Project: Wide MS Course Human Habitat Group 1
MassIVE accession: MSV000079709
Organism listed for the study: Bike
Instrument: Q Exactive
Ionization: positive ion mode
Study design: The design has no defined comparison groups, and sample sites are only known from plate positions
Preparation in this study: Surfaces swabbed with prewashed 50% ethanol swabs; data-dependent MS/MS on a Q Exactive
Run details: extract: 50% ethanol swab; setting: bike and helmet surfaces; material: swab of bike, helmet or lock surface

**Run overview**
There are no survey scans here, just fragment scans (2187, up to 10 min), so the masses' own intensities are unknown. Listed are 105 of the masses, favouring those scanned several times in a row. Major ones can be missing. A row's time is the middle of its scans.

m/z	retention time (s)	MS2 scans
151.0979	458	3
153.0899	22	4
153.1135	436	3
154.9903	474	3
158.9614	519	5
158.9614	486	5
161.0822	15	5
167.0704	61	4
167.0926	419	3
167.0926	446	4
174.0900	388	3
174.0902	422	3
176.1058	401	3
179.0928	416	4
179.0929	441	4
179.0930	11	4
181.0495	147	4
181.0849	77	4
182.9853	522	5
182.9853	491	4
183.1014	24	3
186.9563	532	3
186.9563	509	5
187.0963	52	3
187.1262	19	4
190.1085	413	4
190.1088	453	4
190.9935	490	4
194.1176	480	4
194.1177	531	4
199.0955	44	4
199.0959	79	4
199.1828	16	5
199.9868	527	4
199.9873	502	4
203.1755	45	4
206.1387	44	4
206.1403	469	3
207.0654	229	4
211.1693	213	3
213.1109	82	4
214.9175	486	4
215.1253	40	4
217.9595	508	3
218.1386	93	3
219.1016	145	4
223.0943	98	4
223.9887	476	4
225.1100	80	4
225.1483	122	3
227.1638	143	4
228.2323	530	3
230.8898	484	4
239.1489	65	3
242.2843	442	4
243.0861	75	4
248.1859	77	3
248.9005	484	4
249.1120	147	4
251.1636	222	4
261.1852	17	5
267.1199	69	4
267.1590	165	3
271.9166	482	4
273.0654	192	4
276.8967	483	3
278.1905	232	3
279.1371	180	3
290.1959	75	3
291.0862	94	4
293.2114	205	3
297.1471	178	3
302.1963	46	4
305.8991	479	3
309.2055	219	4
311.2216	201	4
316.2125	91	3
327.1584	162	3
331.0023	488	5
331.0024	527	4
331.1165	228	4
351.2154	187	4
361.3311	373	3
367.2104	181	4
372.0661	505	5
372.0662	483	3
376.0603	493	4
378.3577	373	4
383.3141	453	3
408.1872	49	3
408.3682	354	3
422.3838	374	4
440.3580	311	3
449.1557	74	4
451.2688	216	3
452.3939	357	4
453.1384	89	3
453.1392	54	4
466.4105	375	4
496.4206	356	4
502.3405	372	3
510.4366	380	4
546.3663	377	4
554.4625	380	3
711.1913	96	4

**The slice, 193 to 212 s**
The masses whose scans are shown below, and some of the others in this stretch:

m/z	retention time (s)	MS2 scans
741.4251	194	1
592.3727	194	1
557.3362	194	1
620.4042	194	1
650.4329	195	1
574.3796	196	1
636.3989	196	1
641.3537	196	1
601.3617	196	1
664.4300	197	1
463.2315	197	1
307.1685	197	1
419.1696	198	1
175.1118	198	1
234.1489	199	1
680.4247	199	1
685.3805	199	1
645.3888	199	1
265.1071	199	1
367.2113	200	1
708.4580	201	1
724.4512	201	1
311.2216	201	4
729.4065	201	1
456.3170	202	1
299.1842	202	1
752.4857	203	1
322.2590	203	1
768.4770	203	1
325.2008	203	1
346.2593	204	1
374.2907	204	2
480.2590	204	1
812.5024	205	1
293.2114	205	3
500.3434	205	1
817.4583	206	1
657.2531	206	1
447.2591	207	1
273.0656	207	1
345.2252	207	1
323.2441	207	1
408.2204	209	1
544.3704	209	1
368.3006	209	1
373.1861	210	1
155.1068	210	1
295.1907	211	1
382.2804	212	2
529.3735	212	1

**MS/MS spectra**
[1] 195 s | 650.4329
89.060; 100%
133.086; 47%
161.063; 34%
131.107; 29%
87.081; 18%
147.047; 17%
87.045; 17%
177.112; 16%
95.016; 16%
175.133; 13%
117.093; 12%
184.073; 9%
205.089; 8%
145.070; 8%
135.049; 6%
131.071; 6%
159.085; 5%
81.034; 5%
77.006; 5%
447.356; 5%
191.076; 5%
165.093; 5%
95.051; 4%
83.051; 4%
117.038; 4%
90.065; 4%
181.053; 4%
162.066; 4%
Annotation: Ion formula probably C29H64NO14+.
Ranked candidates for C29H60O14 [M+NH4]+: CCCOCCOCCOCCOCCOCCOCCOCCOCCOCCOCCOCCOCCOCCO (in silico) 9%; CC(C)OCCOCCOCCOCCOCCOCCOCCOCCOCCOCCOCCOCCOCCO (in silico) 6%; something else 85%
Annotated peaks: 177.112 C8H17O4+; 175.133 C9H19O3+; 133.086 C6H13O3+; 131.107 C7H15O2+; 131.071 C6H11O3+; 89.060 C4H9O2+; 87.081 C5H11O+; 87.045 C4H7O2+; 81.034 C5H5O+

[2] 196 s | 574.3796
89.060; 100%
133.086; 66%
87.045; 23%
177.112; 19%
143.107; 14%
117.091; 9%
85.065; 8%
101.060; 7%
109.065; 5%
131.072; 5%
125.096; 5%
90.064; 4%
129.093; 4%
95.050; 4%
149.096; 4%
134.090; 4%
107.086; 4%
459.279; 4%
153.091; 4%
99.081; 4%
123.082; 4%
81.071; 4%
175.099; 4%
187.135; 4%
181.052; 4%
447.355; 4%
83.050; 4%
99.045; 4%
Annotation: Likely formula C26H52O12 ([M+NH4]+, ion C26H56NO12+).
Annotated peaks: 459.279 C20H43O11+; 177.112 C8H17O4+; 153.091 C9H13O2+; 149.096 C10H13O+; 143.107 C8H15O2+; 133.086 C6H13O3+; 125.096 C8H13O+; 117.091 C6H13O2+; 109.065 C7H9O+; 107.086 C8H11+; 101.060 C5H9O2+; 95.050 C6H7O+; 89.060 C4H9O2+; 87.045 C4H7O2+; 85.065 C5H9O+

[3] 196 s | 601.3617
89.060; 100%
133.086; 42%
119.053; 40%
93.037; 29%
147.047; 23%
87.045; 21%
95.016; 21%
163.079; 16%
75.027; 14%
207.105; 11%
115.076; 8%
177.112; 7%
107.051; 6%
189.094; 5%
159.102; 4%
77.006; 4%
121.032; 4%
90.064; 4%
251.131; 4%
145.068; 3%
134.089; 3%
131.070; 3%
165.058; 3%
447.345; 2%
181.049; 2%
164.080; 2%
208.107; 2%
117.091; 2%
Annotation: By mass alone: 133.086 C6H13O3+, 115.076 C6H11O2+, 89.060 C4H9O2+, 87.045 C4H7O2+. Often a marker: 133.086 (polyethylene glycol unit), 89.060 (polyethylene glycol unit); isomers are possible.

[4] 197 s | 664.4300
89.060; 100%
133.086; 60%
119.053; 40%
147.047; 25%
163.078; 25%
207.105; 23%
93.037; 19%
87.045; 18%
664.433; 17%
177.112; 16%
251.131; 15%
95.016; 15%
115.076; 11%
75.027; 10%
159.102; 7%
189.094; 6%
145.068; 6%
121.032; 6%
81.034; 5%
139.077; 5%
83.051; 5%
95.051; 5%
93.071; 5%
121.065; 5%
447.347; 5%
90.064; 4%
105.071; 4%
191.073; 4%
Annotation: Ion formula probably C30H66NO12S+. This spectrum alone may not be enough to confirm it.
Ranked candidates for C30H62O12S [M+NH4]+: CCCCCCCCCCCCCCOCCOCCOCCOCCOCCOCCOCCOCCOS(=O)(=O)O 36%; something else 64%
Annotated peaks: 664.433 C30H66NO12S+ (precursor); 207.105 C9H19O3S+; 191.073 C8H15O3S+; 189.094 C9H17O2S+; 177.112 C8H17O4+; 163.078 C7H15O2S+; 159.102 C8H15O3+; 147.047 C6H11O2S+; 145.068 C7H13OS+; 133.086 C6H13O3+; 121.065 C8H9O+; 121.032 C4H9O2S+; 119.053 C5H11OS+; 115.076 C6H11O2+; 105.071 C8H9+; 95.016 C2H7O2S+; 93.037 C3H9OS+; 89.060 C4H9O2+; 87.045 C4H7O2+; 81.034 C5H5O+; 75.027 C3H7S+

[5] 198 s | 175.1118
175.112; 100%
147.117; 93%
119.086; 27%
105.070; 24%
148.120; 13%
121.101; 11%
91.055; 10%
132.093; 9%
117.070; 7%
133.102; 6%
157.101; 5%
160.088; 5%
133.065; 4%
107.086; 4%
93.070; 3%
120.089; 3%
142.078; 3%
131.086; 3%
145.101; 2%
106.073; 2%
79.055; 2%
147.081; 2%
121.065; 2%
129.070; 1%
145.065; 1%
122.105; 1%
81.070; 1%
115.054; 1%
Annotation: The ion is C12H15O+.
Annotated peaks: 175.112 C12H15O+ (precursor); 157.101 C12H13+ loss of H2O; 147.117 C11H15+ loss of CO; 133.102 C10H13+ loss of C2H2O; 133.065 C9H9O+ loss of C3H6; 132.093 C10H12+•; 121.101 C9H13+ loss of C3H2O; 119.086 C9H11+ loss of C3H4O; 117.070 C9H9+ loss of C3H6O; 105.070 C8H9+ loss of C4H6O; 91.055 C7H7+ loss of C5H8O

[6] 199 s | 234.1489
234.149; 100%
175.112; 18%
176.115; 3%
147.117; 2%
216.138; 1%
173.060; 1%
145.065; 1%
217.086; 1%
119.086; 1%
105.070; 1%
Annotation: The ion is C14H20NO2+.
Annotated peaks: 234.149 C14H20NO2+ (precursor); 216.138 C14H18NO+ loss of H2O; 175.112 C12H15O+ loss of C2H5NO; 147.117 C11H15+ loss of C3H5NO2; 145.065 C10H9O+ loss of C4H11NO

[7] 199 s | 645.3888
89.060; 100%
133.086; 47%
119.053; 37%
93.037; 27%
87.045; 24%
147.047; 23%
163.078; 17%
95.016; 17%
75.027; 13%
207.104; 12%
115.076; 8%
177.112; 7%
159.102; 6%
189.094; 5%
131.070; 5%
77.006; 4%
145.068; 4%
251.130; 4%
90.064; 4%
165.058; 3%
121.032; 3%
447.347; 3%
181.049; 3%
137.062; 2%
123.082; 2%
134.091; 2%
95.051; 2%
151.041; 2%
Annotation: By mass alone: 159.102 C8H15O3+, 133.086 C6H13O3+, 115.076 C6H11O2+, 89.060 C4H9O2+, 87.045 C4H7O2+. Often a marker: 133.086 (polyethylene glycol unit), 89.060 (polyethylene glycol unit); isomers are possible.

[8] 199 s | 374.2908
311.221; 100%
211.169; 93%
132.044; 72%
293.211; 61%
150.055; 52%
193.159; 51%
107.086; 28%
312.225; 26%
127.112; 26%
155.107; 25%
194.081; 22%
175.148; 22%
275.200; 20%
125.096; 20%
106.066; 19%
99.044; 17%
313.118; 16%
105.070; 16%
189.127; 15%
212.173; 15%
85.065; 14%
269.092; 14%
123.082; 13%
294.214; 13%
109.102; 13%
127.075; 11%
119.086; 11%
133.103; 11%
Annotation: Ion formula probably C20H40NO5+. Another ion of the same compound would help confirm this.
Annotated peaks: 311.221 C18H31O4+; 293.211 C18H29O3+; 275.200 C18H27O2+; 211.169 C13H23O2+; 193.159 C13H21O+; 189.127 C13H17O+; 175.148 C13H19+; 155.107 C9H15O2+; 150.055 C8H8NO2+; 132.044 C8H6NO+; 127.112 C8H15O+; 127.075 C7H11O2+; 125.096 C8H13O+; 119.086 C9H11+; 109.102 C8H13+; 107.086 C8H11+; 106.066 C7H8N+; 105.070 C8H9+; 99.044 C5H7O2+; 85.065 C5H9O+

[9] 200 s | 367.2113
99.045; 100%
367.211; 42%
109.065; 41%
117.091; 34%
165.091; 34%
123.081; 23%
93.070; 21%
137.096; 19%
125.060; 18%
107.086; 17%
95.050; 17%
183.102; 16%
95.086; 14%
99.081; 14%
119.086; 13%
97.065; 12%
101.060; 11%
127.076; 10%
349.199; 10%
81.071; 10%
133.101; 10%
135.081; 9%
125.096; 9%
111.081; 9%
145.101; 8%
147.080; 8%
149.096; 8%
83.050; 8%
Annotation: Likely formula C20H30O6 ([M+H]+, ion C20H31O6+). This scan alone may not settle the call.
Annotated peaks: 367.211 C20H31O6+ (precursor); 183.102 C10H15O3+; 165.091 C10H13O2+; 149.096 C10H13O+; 147.080 C10H11O+; 145.101 C11H13+; 137.096 C9H13O+; 135.081 C9H11O+; 133.101 C10H13+; 127.076 C7H11O2+; 125.096 C8H13O+; 125.060 C7H9O2+; 123.081 C8H11O+; 119.086 C9H11+; 117.091 C6H13O2+; 111.081 C7H11O+; 109.065 C7H9O+; 107.086 C8H11+; 101.060 C5H9O2+; 99.081 C6H11O+; 99.045 C5H7O2+; 97.065 C6H9O+; 95.086 C7H11+; 95.050 C6H7O+; 93.070 C7H9+; 83.050 C5H7O+; 81.071 C6H9+

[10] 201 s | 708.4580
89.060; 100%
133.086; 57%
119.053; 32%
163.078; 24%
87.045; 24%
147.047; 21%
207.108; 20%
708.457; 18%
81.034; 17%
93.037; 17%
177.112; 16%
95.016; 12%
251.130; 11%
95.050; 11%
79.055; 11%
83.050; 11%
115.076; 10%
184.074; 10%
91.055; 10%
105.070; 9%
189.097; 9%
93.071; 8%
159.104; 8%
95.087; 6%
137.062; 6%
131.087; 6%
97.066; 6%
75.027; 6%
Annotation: By mass alone: 133.086 C6H13O3+, 115.076 C6H11O2+, 105.070 C8H9+, 95.050 C6H7O+, 91.055 C7H7+, 89.060 C4H9O2+, 87.045 C4H7O2+, 83.050 C5H7O+, 79.055 C6H7+. Often a marker: 133.086 (polyethylene glycol unit), 89.060 (polyethylene glycol unit); isomers are possible.

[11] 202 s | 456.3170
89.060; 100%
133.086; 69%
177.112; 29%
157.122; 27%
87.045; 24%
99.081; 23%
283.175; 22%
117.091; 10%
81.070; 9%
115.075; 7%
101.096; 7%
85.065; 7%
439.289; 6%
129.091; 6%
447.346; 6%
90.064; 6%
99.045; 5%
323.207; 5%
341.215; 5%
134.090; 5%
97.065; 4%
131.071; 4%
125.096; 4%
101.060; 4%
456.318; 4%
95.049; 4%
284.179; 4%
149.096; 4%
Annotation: Ion formula probably C21H46NO9+.
Annotated peaks: 456.318 C21H46NO9+ (precursor); 323.207 C15H31O7+; 283.175 C12H27O7+; 177.112 C8H17O4+; 157.122 C9H17O2+; 133.086 C6H13O3+; 131.071 C6H11O3+; 129.091 C7H13O2+; 125.096 C8H13O+; 117.091 C6H13O2+; 115.075 C6H11O2+; 101.096 C6H13O+; 99.081 C6H11O+; 99.045 C5H7O2+; 97.065 C6H9O+; 89.060 C4H9O2+; 87.045 C4H7O2+; 85.065 C5H9O+; 81.070 C6H9+

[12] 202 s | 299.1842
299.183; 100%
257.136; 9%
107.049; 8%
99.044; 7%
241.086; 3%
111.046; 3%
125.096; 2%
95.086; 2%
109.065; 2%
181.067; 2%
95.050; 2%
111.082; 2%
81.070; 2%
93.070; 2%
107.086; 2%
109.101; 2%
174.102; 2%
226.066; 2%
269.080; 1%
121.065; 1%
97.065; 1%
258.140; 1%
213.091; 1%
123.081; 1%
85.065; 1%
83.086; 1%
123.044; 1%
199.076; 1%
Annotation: By mass alone: 174.102 C10H12N3+, 125.096 C8H13O+, 123.081 C8H11O+, 123.044 C7H7O2+, 121.065 C8H9O+, 109.101 C8H13+, 109.065 C7H9O+, 107.086 C8H11+, 107.049 C7H7O+, 99.044 C5H7O2+, 97.065 C6H9O+, 95.086 C7H11+, 95.050 C6H7O+, 93.070 C7H9+, 83.086 C6H11+, 81.070 C6H9+.

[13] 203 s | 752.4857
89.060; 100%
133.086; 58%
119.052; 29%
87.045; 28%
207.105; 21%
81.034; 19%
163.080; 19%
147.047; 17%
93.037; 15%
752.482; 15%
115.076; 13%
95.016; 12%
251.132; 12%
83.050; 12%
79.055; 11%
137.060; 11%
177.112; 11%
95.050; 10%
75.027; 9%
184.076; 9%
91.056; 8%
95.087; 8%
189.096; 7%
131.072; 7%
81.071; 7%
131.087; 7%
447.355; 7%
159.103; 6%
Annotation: By mass alone: 133.086 C6H13O3+, 115.076 C6H11O2+, 95.050 C6H7O+, 89.060 C4H9O2+, 81.034 C5H5O+, 79.055 C6H7+. Often a marker: 133.086 (polyethylene glycol unit), 89.060 (polyethylene glycol unit); isomers are possible.

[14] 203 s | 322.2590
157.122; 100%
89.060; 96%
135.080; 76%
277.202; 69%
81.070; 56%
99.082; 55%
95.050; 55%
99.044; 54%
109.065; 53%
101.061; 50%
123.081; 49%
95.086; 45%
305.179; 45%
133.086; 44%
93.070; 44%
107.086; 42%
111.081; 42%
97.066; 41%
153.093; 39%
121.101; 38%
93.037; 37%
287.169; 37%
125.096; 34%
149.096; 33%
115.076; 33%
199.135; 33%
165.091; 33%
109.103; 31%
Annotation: Likely formula C16H32O5 ([M+NH4]+, ion C16H36NO5+).
Annotated peaks: 277.202 C14H29O5+ loss of C2H7N; 165.091 C10H13O2+; 157.122 C9H17O2+; 149.096 C10H13O+; 135.080 C9H11O+; 133.086 C6H13O3+; 125.096 C8H13O+; 123.081 C8H11O+; 121.101 C9H13+; 115.076 C6H11O2+; 111.081 C7H11O+; 109.065 C7H9O+; 107.086 C8H11+; 99.044 C5H7O2+; 95.086 C7H11+; 95.050 C6H7O+; 93.070 C7H9+; 89.060 C4H9O2+; 81.070 C6H9+

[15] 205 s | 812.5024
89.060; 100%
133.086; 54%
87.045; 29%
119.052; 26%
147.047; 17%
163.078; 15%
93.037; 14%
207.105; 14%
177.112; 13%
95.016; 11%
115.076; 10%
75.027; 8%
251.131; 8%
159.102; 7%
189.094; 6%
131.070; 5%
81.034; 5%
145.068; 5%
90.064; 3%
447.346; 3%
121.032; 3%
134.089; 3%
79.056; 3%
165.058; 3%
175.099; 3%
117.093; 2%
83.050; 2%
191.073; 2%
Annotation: By mass alone: 159.102 C8H15O3+, 133.086 C6H13O3+, 131.070 C6H11O3+, 115.076 C6H11O2+, 89.060 C4H9O2+, 87.045 C4H7O2+. Often a marker: 133.086 (polyethylene glycol unit), 89.060 (polyethylene glycol unit); isomers are possible.

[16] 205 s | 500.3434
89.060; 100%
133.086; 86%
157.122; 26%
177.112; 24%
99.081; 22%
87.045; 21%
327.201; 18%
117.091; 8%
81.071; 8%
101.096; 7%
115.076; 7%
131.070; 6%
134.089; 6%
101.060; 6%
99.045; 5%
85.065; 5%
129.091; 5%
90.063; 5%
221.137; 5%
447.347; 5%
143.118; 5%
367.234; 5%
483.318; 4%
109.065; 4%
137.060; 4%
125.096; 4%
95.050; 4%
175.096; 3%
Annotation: Ion formula probably C23H50NO10+.
Annotated peaks: 367.234 C17H35O8+; 327.201 C14H31O8+; 177.112 C8H17O4+; 157.122 C9H17O2+; 133.086 C6H13O3+; 131.070 C6H11O3+; 129.091 C7H13O2+; 117.091 C6H13O2+; 115.076 C6H11O2+; 101.096 C6H13O+; 101.060 C5H9O2+; 99.081 C6H11O+; 99.045 C5H7O2+; 89.060 C4H9O2+; 87.045 C4H7O2+; 85.065 C5H9O+; 81.071 C6H9+

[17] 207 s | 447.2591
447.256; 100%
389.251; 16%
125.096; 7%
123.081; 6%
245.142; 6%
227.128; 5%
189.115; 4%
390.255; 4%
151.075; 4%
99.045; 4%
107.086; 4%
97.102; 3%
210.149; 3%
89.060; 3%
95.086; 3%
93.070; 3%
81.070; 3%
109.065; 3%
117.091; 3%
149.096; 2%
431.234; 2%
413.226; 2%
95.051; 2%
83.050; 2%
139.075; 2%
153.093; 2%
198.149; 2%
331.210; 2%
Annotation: By mass alone: 149.096 C10H13O+, 125.096 C8H13O+, 123.081 C8H11O+, 117.091 C6H13O2+, 109.065 C7H9O+, 107.086 C8H11+, 99.045 C5H7O2+, 97.102 C7H13+, 95.086 C7H11+, 93.070 C7H9+, 89.060 C4H9O2+, 83.050 C5H7O+, 81.070 C6H9+. Often a marker: 89.060 (polyethylene glycol unit); isomers are possible.

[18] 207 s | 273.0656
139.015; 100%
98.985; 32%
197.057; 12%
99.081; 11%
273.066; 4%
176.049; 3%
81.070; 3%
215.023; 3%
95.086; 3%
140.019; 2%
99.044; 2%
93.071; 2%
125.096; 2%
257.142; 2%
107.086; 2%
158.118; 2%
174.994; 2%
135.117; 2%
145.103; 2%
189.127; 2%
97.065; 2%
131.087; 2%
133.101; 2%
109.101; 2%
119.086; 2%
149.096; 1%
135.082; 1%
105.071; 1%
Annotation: Candidate ion formulas, none certain: C8H19O6P2+ 0.21. By mass alone: 99.081 C6H11O+.

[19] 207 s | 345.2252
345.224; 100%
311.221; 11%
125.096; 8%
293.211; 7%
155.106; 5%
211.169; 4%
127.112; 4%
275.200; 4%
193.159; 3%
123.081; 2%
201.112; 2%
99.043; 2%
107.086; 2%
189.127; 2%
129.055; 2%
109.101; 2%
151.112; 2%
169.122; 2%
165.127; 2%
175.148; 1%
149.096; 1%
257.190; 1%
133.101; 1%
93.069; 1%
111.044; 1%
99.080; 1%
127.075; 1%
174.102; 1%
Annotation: By mass alone: 169.122 C10H17O2+, 165.127 C11H17O+, 155.106 C9H15O2+, 151.112 C10H15O+, 149.096 C10H13O+, 133.101 C10H13+, 129.055 C6H9O3+, 127.112 C8H15O+, 127.075 C7H11O2+, 125.096 C8H13O+, 123.081 C8H11O+, 111.044 C6H7O2+, 109.101 C8H13+, 107.086 C8H11+.

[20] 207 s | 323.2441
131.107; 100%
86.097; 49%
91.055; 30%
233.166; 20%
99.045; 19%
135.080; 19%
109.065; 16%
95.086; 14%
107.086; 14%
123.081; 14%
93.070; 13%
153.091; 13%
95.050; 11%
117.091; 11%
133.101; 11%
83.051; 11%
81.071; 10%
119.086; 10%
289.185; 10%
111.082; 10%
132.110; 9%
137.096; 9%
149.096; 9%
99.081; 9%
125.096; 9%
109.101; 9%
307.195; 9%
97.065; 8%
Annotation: Candidate ion formulas, none certain: C17H31N4O2+ 0.44. By mass alone: 133.101 C10H13+, 131.107 C7H15O2+, 123.081 C8H11O+, 119.086 C9H11+, 117.091 C6H13O2+, 109.101 C8H13+, 109.065 C7H9O+, 107.086 C8H11+, 99.081 C6H11O+, 99.045 C5H7O2+, 97.065 C6H9O+, 95.086 C7H11+, 95.050 C6H7O+, 93.070 C7H9+, 91.055 C7H7+, 86.097 C5H12N+. Often a marker: 91.055 (benzyl or tropylium), 86.097 (leucine or isoleucine immonium); isomers are possible.

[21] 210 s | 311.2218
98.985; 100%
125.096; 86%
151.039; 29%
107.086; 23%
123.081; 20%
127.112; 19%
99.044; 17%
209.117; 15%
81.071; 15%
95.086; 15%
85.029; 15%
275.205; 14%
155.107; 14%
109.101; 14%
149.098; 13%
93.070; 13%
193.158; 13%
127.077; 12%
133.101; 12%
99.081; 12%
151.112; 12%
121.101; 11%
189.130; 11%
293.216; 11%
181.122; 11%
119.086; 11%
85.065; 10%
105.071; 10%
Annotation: The ion is C18H31O4+.
Ranked candidates for C18H30O4 [M+H]+: Sterebin A, CC(=O)C=CC1C(C)(O)C(O)C(O)C2C(C)(C)CCCC21C 7%; something else 93%
Annotated peaks: 209.117 C12H17O3+; 193.158 C13H21O+; 181.122 C11H17O2+; 155.107 C9H15O2+; 151.112 C10H15O+; 151.039 C8H7O3+; 133.101 C10H13+; 127.112 C8H15O+; 125.096 C8H13O+; 123.081 C8H11O+; 121.101 C9H13+; 119.086 C9H11+; 109.101 C8H13+; 107.086 C8H11+; 99.081 C6H11O+; 99.044 C5H7O2+; 95.086 C7H11+; 93.070 C7H9+; 85.065 C5H9O+; 85.029 C4H5O2+; 81.071 C6H9+

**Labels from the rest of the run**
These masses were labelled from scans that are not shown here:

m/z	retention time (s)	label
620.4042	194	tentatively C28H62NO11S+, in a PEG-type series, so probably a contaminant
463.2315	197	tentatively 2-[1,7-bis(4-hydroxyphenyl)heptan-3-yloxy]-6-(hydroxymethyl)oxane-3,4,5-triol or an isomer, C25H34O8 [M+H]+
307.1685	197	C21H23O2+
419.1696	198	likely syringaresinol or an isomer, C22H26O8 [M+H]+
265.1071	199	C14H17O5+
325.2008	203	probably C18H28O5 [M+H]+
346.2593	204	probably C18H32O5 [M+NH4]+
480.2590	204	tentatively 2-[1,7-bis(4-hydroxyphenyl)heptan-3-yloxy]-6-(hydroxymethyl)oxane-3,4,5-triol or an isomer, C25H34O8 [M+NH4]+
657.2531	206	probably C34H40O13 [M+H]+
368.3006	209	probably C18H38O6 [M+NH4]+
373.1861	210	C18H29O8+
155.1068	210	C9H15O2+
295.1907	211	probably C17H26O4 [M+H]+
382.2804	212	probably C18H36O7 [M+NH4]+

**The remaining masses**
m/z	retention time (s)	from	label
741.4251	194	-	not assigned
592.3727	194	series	probably a PEG-type polymer or detergent, one of a series 44.026 Da apart in neutral mass
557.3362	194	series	probably a PEG-type polymer or detergent, one of a series 44.026 Da apart in neutral mass
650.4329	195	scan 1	tentatively C29H64NO14+, in a PEG-type series, so probably a contaminant
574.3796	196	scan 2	probably C26H52O12 [M+NH4]+
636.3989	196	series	probably a PEG-type polymer or detergent, one of a series 44.026 Da apart in neutral mass
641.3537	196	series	probably a PEG-type polymer or detergent, one of a series 44.026 Da apart in neutral mass
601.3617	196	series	probably a PEG-type polymer or detergent, one of a series 44.026 Da apart in neutral mass
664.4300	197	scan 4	tentatively C30H66NO12S+, in a PEG-type series, so probably a contaminant
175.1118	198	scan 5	C12H15O+
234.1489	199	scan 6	C14H20NO2+
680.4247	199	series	probably a PEG-type polymer or detergent, one of a series 44.026 Da apart in neutral mass
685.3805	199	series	probably a PEG-type polymer or detergent, one of a series 44.026 Da apart in neutral mass
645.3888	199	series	probably a PEG-type polymer or detergent, one of a series 44.026 Da apart in neutral mass
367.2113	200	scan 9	probably C20H30O6 [M+H]+
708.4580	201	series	probably a PEG-type polymer or detergent, one of a series 44.026 Da apart in neutral mass
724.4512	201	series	probably a PEG-type polymer or detergent, one of a series 44.026 Da apart in neutral mass
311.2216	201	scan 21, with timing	probably [M+H-H2O]+ of the molecule that gives 346.2593 (C18H32O5)
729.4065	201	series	probably a PEG-type polymer or detergent, one of a series 44.026 Da apart in neutral mass
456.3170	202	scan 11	tentatively C21H46NO9+
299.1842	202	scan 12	not assigned
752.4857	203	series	probably a PEG-type polymer or detergent, one of a series 44.026 Da apart in neutral mass
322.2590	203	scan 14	probably C16H32O5 [M+NH4]+
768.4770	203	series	probably a PEG-type polymer or detergent, one of a series 44.026 Da apart in neutral mass
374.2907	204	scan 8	tentatively C20H40NO5+
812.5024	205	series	probably a PEG-type polymer or detergent, one of a series 44.026 Da apart in neutral mass
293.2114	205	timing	probably [M+H-2H2O]+ of the molecule that gives 346.2593 (C18H32O5)
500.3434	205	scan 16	tentatively C23H50NO10+
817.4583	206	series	probably a PEG-type polymer or detergent, one of a series 44.026 Da apart in neutral mass
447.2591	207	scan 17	not assigned
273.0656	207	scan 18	not assigned
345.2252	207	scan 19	not assigned
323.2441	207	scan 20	not assigned
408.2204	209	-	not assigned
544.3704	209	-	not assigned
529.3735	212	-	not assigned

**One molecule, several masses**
- At 204 s, 3 masses probably come from one molecule, C18H32O5: 346.2593 [M+NH4]+, 311.2216 [M+H-H2O]+ and 293.2114 [M+H-2H2O]+.